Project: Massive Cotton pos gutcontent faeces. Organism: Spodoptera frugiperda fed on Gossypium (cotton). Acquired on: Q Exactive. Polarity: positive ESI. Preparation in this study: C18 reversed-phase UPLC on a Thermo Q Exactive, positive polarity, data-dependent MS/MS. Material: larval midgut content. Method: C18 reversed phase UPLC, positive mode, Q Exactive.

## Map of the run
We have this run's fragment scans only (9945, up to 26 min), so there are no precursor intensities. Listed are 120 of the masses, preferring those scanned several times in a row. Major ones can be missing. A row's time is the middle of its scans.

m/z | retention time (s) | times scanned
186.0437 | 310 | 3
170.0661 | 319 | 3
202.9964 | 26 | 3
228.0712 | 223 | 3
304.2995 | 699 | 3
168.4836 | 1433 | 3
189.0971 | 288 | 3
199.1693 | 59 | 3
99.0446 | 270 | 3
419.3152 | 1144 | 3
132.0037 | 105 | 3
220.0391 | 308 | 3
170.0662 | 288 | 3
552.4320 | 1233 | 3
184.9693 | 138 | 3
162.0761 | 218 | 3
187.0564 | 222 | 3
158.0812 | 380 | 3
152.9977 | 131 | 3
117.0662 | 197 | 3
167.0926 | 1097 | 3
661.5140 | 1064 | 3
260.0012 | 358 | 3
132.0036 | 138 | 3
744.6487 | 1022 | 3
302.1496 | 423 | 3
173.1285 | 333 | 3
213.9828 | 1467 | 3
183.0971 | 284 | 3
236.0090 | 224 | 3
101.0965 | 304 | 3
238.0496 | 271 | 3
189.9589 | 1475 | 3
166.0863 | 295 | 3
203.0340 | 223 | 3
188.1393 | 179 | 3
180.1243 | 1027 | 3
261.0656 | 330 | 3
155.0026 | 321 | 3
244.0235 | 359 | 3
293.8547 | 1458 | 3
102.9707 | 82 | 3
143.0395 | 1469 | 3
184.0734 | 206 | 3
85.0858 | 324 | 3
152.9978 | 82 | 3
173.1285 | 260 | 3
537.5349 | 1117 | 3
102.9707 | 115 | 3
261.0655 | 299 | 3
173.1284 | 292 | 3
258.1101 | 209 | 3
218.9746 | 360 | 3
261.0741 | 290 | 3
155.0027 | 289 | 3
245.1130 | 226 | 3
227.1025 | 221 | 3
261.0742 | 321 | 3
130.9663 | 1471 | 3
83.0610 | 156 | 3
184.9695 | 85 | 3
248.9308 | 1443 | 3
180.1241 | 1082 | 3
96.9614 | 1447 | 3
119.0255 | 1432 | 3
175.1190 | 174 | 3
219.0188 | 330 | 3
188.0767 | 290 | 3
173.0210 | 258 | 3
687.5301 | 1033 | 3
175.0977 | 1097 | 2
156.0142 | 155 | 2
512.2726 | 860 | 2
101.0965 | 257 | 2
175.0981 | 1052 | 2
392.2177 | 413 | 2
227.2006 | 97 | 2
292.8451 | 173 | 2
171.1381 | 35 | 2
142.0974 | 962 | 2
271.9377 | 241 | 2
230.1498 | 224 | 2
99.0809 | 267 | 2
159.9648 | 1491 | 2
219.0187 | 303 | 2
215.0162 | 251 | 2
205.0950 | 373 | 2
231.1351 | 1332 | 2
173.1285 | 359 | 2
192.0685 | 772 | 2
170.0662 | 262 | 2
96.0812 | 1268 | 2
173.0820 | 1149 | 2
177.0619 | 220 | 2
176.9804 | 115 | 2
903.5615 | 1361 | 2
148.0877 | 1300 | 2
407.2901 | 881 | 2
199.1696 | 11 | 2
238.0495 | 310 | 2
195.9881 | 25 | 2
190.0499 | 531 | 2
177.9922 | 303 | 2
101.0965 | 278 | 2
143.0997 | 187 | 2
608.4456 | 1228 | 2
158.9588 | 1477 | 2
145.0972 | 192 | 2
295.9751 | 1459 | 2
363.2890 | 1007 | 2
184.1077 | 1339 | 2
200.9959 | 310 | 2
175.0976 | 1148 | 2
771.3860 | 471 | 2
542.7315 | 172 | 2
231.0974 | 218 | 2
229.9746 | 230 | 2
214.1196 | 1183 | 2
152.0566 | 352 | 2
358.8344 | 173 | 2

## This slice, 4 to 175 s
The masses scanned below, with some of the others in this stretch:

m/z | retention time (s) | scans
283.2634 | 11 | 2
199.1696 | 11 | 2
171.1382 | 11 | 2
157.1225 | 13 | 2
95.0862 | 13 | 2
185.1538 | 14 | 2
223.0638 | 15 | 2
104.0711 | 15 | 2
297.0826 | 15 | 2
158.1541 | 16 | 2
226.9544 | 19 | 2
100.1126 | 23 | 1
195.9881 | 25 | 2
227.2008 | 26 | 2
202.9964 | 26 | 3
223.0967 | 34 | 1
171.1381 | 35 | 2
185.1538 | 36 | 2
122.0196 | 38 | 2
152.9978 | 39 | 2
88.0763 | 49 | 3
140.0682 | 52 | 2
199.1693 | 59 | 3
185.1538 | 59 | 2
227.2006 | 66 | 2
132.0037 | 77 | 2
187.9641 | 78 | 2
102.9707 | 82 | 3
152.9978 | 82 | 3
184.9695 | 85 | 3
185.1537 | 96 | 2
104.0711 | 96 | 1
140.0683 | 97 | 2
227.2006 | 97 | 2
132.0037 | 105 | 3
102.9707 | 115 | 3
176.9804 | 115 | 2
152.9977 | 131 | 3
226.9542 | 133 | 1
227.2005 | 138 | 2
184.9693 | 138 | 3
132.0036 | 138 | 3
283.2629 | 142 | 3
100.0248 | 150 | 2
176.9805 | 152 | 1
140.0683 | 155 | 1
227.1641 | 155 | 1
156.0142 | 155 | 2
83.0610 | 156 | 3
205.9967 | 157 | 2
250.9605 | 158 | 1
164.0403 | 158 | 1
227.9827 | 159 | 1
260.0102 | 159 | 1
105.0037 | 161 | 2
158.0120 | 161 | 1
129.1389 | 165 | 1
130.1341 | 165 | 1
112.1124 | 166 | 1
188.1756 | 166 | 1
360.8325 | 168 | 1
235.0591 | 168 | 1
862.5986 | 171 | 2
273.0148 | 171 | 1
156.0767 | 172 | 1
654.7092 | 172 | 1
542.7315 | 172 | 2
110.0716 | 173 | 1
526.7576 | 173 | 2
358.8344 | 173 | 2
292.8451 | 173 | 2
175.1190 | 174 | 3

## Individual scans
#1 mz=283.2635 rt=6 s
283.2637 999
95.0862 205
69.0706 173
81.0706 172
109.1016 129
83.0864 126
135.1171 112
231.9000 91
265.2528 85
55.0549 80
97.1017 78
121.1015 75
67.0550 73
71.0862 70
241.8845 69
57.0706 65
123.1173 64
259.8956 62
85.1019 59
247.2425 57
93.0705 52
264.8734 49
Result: Ion C18H35O2+, likely [M+H]+ of C18H34O2; structure open.

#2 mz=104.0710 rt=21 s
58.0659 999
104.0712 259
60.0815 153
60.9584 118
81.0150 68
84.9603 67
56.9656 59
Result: Ion C4H10NO2+, likely [M+H]+ of C4H9NO2; structure open.
Ranked candidates for C4H9NO2 [M+H]+: 2-aminobutyric acid, CCC(N)C(=O)O: 20% | Dimethylglycine, CN(C)CC(=O)O: 4% | N-Ethylglycine, CCNCC(=O)O: 4% | not listed: 72%

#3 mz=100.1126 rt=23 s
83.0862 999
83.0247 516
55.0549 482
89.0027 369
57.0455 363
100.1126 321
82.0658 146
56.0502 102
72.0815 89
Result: Peaks explained: 83.0862 C6H11+, 56.0502 C3H6N+, 55.0549 C4H7+. Ion C6H14N+, likely [M+H]+ of C6H13N; structure open. Class: Organonitrogen compounds.
Ranked candidates for C6H13N [M+H]+: Cyclohexylamine, NC1CCCCC1: 17% | 1,2-dimethylcyclobutan-1-amine, CC1CCC1(C)N: 5% | not listed: 78%

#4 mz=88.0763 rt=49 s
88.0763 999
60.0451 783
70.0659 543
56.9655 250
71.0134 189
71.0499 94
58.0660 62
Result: Assigned product ions: 71.0499 C4H7O+, 70.0659 C4H8N+, 60.0451 C2H6NO+, 58.0660 C3H8N+. Ion C4H10NO+, likely [M+H]+ of C4H9NO; structure open.
Ranked candidates for C4H9NO [M+H]+: N-ethylacetamide, CCNC(C)=O: 43% | 3-methylazetidin-2-ol, CC1CNC1O: 6% | 1-methylazetidin-2-ol, CN1CCC1O: 6% | 2-methylazetidin-2-ol, CC1(O)CCN1: 4% | not listed: 41%

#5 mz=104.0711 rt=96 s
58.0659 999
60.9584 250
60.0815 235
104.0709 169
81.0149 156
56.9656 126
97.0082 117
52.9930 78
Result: Assigned product ions: 60.0815 C3H10N+, 58.0659 C3H8N+. Ion C4H10NO2+, likely [M+H]+ of C4H9NO2; structure open. Class: Carboxylic acids and derivatives.
Ranked candidates for C4H9NO2 [M+H]+: 2-aminobutyric acid, CCC(N)C(=O)O: 20% | Dimethylglycine, CN(C)CC(=O)O: 4% | N-Ethylglycine, CCNCC(=O)O: 4% | not listed: 72%

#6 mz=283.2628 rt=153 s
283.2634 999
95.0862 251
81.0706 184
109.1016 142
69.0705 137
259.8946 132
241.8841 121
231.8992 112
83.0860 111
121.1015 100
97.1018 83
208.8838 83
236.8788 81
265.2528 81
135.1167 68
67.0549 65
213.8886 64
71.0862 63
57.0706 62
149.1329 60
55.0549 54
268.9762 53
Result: Fragments: 109.1016 C8H13+, 95.0862 C7H11+, 81.0706 C6H9+, 69.0705 C5H9+. Ion C18H35O2+, likely [M+H]+ of C18H34O2; structure open.

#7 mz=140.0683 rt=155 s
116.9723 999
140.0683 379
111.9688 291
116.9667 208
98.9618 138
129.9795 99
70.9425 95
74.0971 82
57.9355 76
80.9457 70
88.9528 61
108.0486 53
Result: Likely inorganic or metal-containing ion.

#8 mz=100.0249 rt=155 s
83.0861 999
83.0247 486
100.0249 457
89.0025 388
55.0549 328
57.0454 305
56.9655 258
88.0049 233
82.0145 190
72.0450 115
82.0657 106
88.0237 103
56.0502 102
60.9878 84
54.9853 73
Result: Mass differences fit H2O to 82.0145.

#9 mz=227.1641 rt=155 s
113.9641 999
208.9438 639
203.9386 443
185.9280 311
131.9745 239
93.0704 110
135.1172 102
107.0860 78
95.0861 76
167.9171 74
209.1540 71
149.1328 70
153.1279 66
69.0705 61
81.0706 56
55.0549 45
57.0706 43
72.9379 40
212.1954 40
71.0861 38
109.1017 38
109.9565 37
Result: Tentative composition C13H23O3+. Some main peaks are unassigned, so the spectrum may be mixed.

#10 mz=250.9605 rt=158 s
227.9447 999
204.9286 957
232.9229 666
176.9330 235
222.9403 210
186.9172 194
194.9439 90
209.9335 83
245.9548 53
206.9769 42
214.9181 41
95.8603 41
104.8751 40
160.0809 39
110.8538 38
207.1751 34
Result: Likely inorganic or metal-containing ion.

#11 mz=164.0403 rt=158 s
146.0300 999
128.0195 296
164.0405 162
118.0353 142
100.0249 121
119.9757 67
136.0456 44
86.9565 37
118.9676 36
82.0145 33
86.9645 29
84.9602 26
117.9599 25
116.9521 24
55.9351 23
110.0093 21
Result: Mass differences fit H2O to 146.0300, 2 H2O to 128.0195, CH2O2 to 118.0353, CH2O2 + H2O to 100.0249.

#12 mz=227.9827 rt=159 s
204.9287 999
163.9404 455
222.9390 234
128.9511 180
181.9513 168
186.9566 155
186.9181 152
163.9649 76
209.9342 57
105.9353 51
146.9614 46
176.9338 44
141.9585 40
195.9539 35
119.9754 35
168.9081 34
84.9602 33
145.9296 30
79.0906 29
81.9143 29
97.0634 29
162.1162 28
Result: Likely inorganic or metal-containing ion.

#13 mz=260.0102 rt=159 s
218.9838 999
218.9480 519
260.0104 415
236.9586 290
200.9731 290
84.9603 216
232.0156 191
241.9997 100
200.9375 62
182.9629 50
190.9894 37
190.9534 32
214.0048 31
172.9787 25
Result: Likely inorganic or metal-containing ion.

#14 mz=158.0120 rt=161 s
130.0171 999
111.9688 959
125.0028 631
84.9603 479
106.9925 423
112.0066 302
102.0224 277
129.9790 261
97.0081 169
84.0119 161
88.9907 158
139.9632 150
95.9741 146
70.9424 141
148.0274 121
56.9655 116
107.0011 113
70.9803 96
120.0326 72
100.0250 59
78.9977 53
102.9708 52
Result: Mass differences fit CO to 130.0171, CH2O2 to 112.0066, C2H2O3 to 84.0119.

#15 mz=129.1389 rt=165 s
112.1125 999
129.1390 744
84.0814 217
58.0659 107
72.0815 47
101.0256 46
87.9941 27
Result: Assigned product ions: 112.1125 C7H14N+, 84.0814 C5H10N+, 58.0659 C3H8N+. Ion C7H17N2+, likely [M+H]+ of C7H16N2; structure open.
Ranked candidates for C7H16N2 [M+H]+: 3-pyrrolidin-1-ylpropan-1-amine, NCCCN1CCCC1: 23% | not listed: 77%

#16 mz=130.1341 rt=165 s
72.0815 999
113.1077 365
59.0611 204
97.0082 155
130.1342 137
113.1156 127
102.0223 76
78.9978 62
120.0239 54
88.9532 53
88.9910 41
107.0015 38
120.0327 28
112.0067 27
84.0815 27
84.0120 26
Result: Assigned product ions: 113.1077 C6H13N2+, 72.0815 C4H10N+, 59.0611 C2H7N2+. Ion C6H16N3+, likely [M+H]+ of C6H15N3; structure open.

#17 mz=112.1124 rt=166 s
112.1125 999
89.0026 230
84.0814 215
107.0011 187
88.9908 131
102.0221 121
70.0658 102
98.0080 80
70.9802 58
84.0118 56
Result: Comes out with scan 15, and together they fit one molecule, C7H16N2, as [M+H]+ there and [M+H-NH3]+ here. The ion is then C7H14N+.

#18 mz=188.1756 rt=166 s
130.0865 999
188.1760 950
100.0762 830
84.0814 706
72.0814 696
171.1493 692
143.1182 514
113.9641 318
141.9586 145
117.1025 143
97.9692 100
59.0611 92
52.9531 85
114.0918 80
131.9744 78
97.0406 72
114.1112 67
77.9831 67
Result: Mass differences fit NH3 to 171.1493, C2H7N to 143.1182. Ion formula C9H22N3O+; adduct and structure open.

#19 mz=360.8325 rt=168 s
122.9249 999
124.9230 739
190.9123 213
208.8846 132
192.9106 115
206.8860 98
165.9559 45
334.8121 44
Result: Likely inorganic or metal-containing ion.

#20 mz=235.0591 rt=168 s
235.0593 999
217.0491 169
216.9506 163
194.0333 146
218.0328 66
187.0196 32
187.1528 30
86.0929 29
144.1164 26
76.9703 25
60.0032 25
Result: Ion formula C8H12KN4O2+; adduct and structure open. Another ion of the same compound would help confirm this.

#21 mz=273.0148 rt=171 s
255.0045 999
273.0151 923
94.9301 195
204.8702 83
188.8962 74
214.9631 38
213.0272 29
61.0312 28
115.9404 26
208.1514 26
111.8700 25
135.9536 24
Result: Mass differences fit H2O to 255.0045. Tentative formulas, best first: C13H9N2OS2+, score 0.19.

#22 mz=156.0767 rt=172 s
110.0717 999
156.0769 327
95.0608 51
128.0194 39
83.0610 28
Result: Fragment formulas: 110.0717 C5H8N3+, 95.0608 C5H7N2+. histidine, NC(Cc1c[nH]cn1)C(=O)O; C6H9N3O2, [M+H]+. No standard was run.
Ranked candidates for C6H9N3O2 [M+H]+: histidine, NC(Cc1c[nH]cn1)C(=O)O: 90% | not listed: 10%

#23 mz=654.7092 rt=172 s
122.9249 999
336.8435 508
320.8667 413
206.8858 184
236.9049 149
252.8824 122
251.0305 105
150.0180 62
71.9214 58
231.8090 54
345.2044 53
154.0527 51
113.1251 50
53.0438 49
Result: Likely inorganic or metal-containing ion.

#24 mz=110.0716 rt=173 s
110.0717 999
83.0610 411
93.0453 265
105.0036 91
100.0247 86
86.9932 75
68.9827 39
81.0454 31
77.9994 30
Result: Assigned product ions: 93.0453 C5H5N2+, 83.0610 C4H7N2+. Ion formula C5H8N3+; adduct and structure open. Possibly formed in the source.

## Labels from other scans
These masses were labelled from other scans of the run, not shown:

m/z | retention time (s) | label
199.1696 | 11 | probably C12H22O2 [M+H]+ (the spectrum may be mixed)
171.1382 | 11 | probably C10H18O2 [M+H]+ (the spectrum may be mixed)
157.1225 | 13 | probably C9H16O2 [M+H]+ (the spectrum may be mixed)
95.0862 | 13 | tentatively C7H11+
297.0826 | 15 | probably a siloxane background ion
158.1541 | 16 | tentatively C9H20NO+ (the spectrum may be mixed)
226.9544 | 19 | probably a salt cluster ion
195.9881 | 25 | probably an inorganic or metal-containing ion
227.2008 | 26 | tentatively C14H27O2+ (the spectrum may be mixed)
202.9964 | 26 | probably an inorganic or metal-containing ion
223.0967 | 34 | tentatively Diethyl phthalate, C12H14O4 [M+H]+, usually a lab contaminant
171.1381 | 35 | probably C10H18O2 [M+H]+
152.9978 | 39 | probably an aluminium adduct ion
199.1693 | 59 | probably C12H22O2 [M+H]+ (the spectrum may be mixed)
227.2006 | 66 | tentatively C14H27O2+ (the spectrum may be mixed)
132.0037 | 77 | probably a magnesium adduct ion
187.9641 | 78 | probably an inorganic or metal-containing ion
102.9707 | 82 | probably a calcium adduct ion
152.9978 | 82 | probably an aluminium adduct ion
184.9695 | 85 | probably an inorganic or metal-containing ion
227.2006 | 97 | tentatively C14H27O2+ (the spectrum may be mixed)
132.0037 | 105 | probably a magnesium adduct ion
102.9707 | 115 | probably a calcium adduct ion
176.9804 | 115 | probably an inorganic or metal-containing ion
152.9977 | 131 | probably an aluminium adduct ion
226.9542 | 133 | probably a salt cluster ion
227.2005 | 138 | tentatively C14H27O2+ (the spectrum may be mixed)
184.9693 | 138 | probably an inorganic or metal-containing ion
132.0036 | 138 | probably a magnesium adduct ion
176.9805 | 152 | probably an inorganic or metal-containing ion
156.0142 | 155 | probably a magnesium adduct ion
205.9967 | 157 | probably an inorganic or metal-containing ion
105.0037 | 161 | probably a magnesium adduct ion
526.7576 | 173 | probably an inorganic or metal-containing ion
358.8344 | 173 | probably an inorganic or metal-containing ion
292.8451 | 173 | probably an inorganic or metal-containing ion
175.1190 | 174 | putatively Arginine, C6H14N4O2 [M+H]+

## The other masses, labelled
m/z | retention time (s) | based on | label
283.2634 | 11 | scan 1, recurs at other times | probably C18H34O2 [M+H]+ (perhaps background, or a peak's tail)
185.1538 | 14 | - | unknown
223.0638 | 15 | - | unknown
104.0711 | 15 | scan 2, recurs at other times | probably C4H9NO2 [M+H]+ (perhaps background, or a peak's tail)
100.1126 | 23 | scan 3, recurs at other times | probably C6H13N [M+H]+ (perhaps background, or a peak's tail)
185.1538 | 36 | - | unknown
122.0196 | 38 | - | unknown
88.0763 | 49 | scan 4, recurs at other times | probably C4H9NO [M+H]+ (perhaps background, or a peak's tail)
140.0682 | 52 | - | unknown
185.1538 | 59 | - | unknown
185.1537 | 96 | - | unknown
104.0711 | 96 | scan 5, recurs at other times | probably C4H9NO2 [M+H]+ (perhaps background, or a peak's tail)
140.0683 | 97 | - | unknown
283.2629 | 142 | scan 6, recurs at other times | probably C18H34O2 [M+H]+ (perhaps background, or a peak's tail)
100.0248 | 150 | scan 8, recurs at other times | unknown (perhaps background, or a peak's tail)
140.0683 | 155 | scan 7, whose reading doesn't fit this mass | unknown
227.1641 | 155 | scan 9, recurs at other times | tentatively C13H23O3+ (the spectrum may be mixed) (perhaps background, or a peak's tail)
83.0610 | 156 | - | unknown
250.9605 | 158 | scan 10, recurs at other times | probably an inorganic or metal-containing ion (perhaps background, or a peak's tail)
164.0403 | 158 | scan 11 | unknown
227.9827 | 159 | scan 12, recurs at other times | probably an inorganic or metal-containing ion (perhaps background, or a peak's tail)
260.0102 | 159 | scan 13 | probably an inorganic or metal-containing ion
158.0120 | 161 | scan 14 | unknown
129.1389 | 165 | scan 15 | probably C7H16N2 [M+H]+
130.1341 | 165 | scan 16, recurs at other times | probably C6H15N3 [M+H]+ (perhaps background, or a peak's tail)
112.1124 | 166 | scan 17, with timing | probably [M+H-NH3]+ of the molecule that gives 129.1389 (C7H16N2)
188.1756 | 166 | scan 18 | C9H22N3O+
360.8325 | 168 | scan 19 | probably an inorganic or metal-containing ion
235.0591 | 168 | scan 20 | probably C8H12KN4O2+
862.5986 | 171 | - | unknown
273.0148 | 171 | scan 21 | unknown
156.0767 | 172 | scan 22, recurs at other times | histidine, C6H9N3O2 [M+H]+ (perhaps background, or a peak's tail)
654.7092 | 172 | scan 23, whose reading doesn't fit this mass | unknown
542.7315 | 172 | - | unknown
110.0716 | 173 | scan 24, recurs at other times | C5H8N3+ (perhaps background, or a peak's tail)

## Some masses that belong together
- At 165 s, 2 masses probably come from one molecule, C7H16N2: 129.1389 [M+H]+ and 112.1124 [M+H-NH3]+.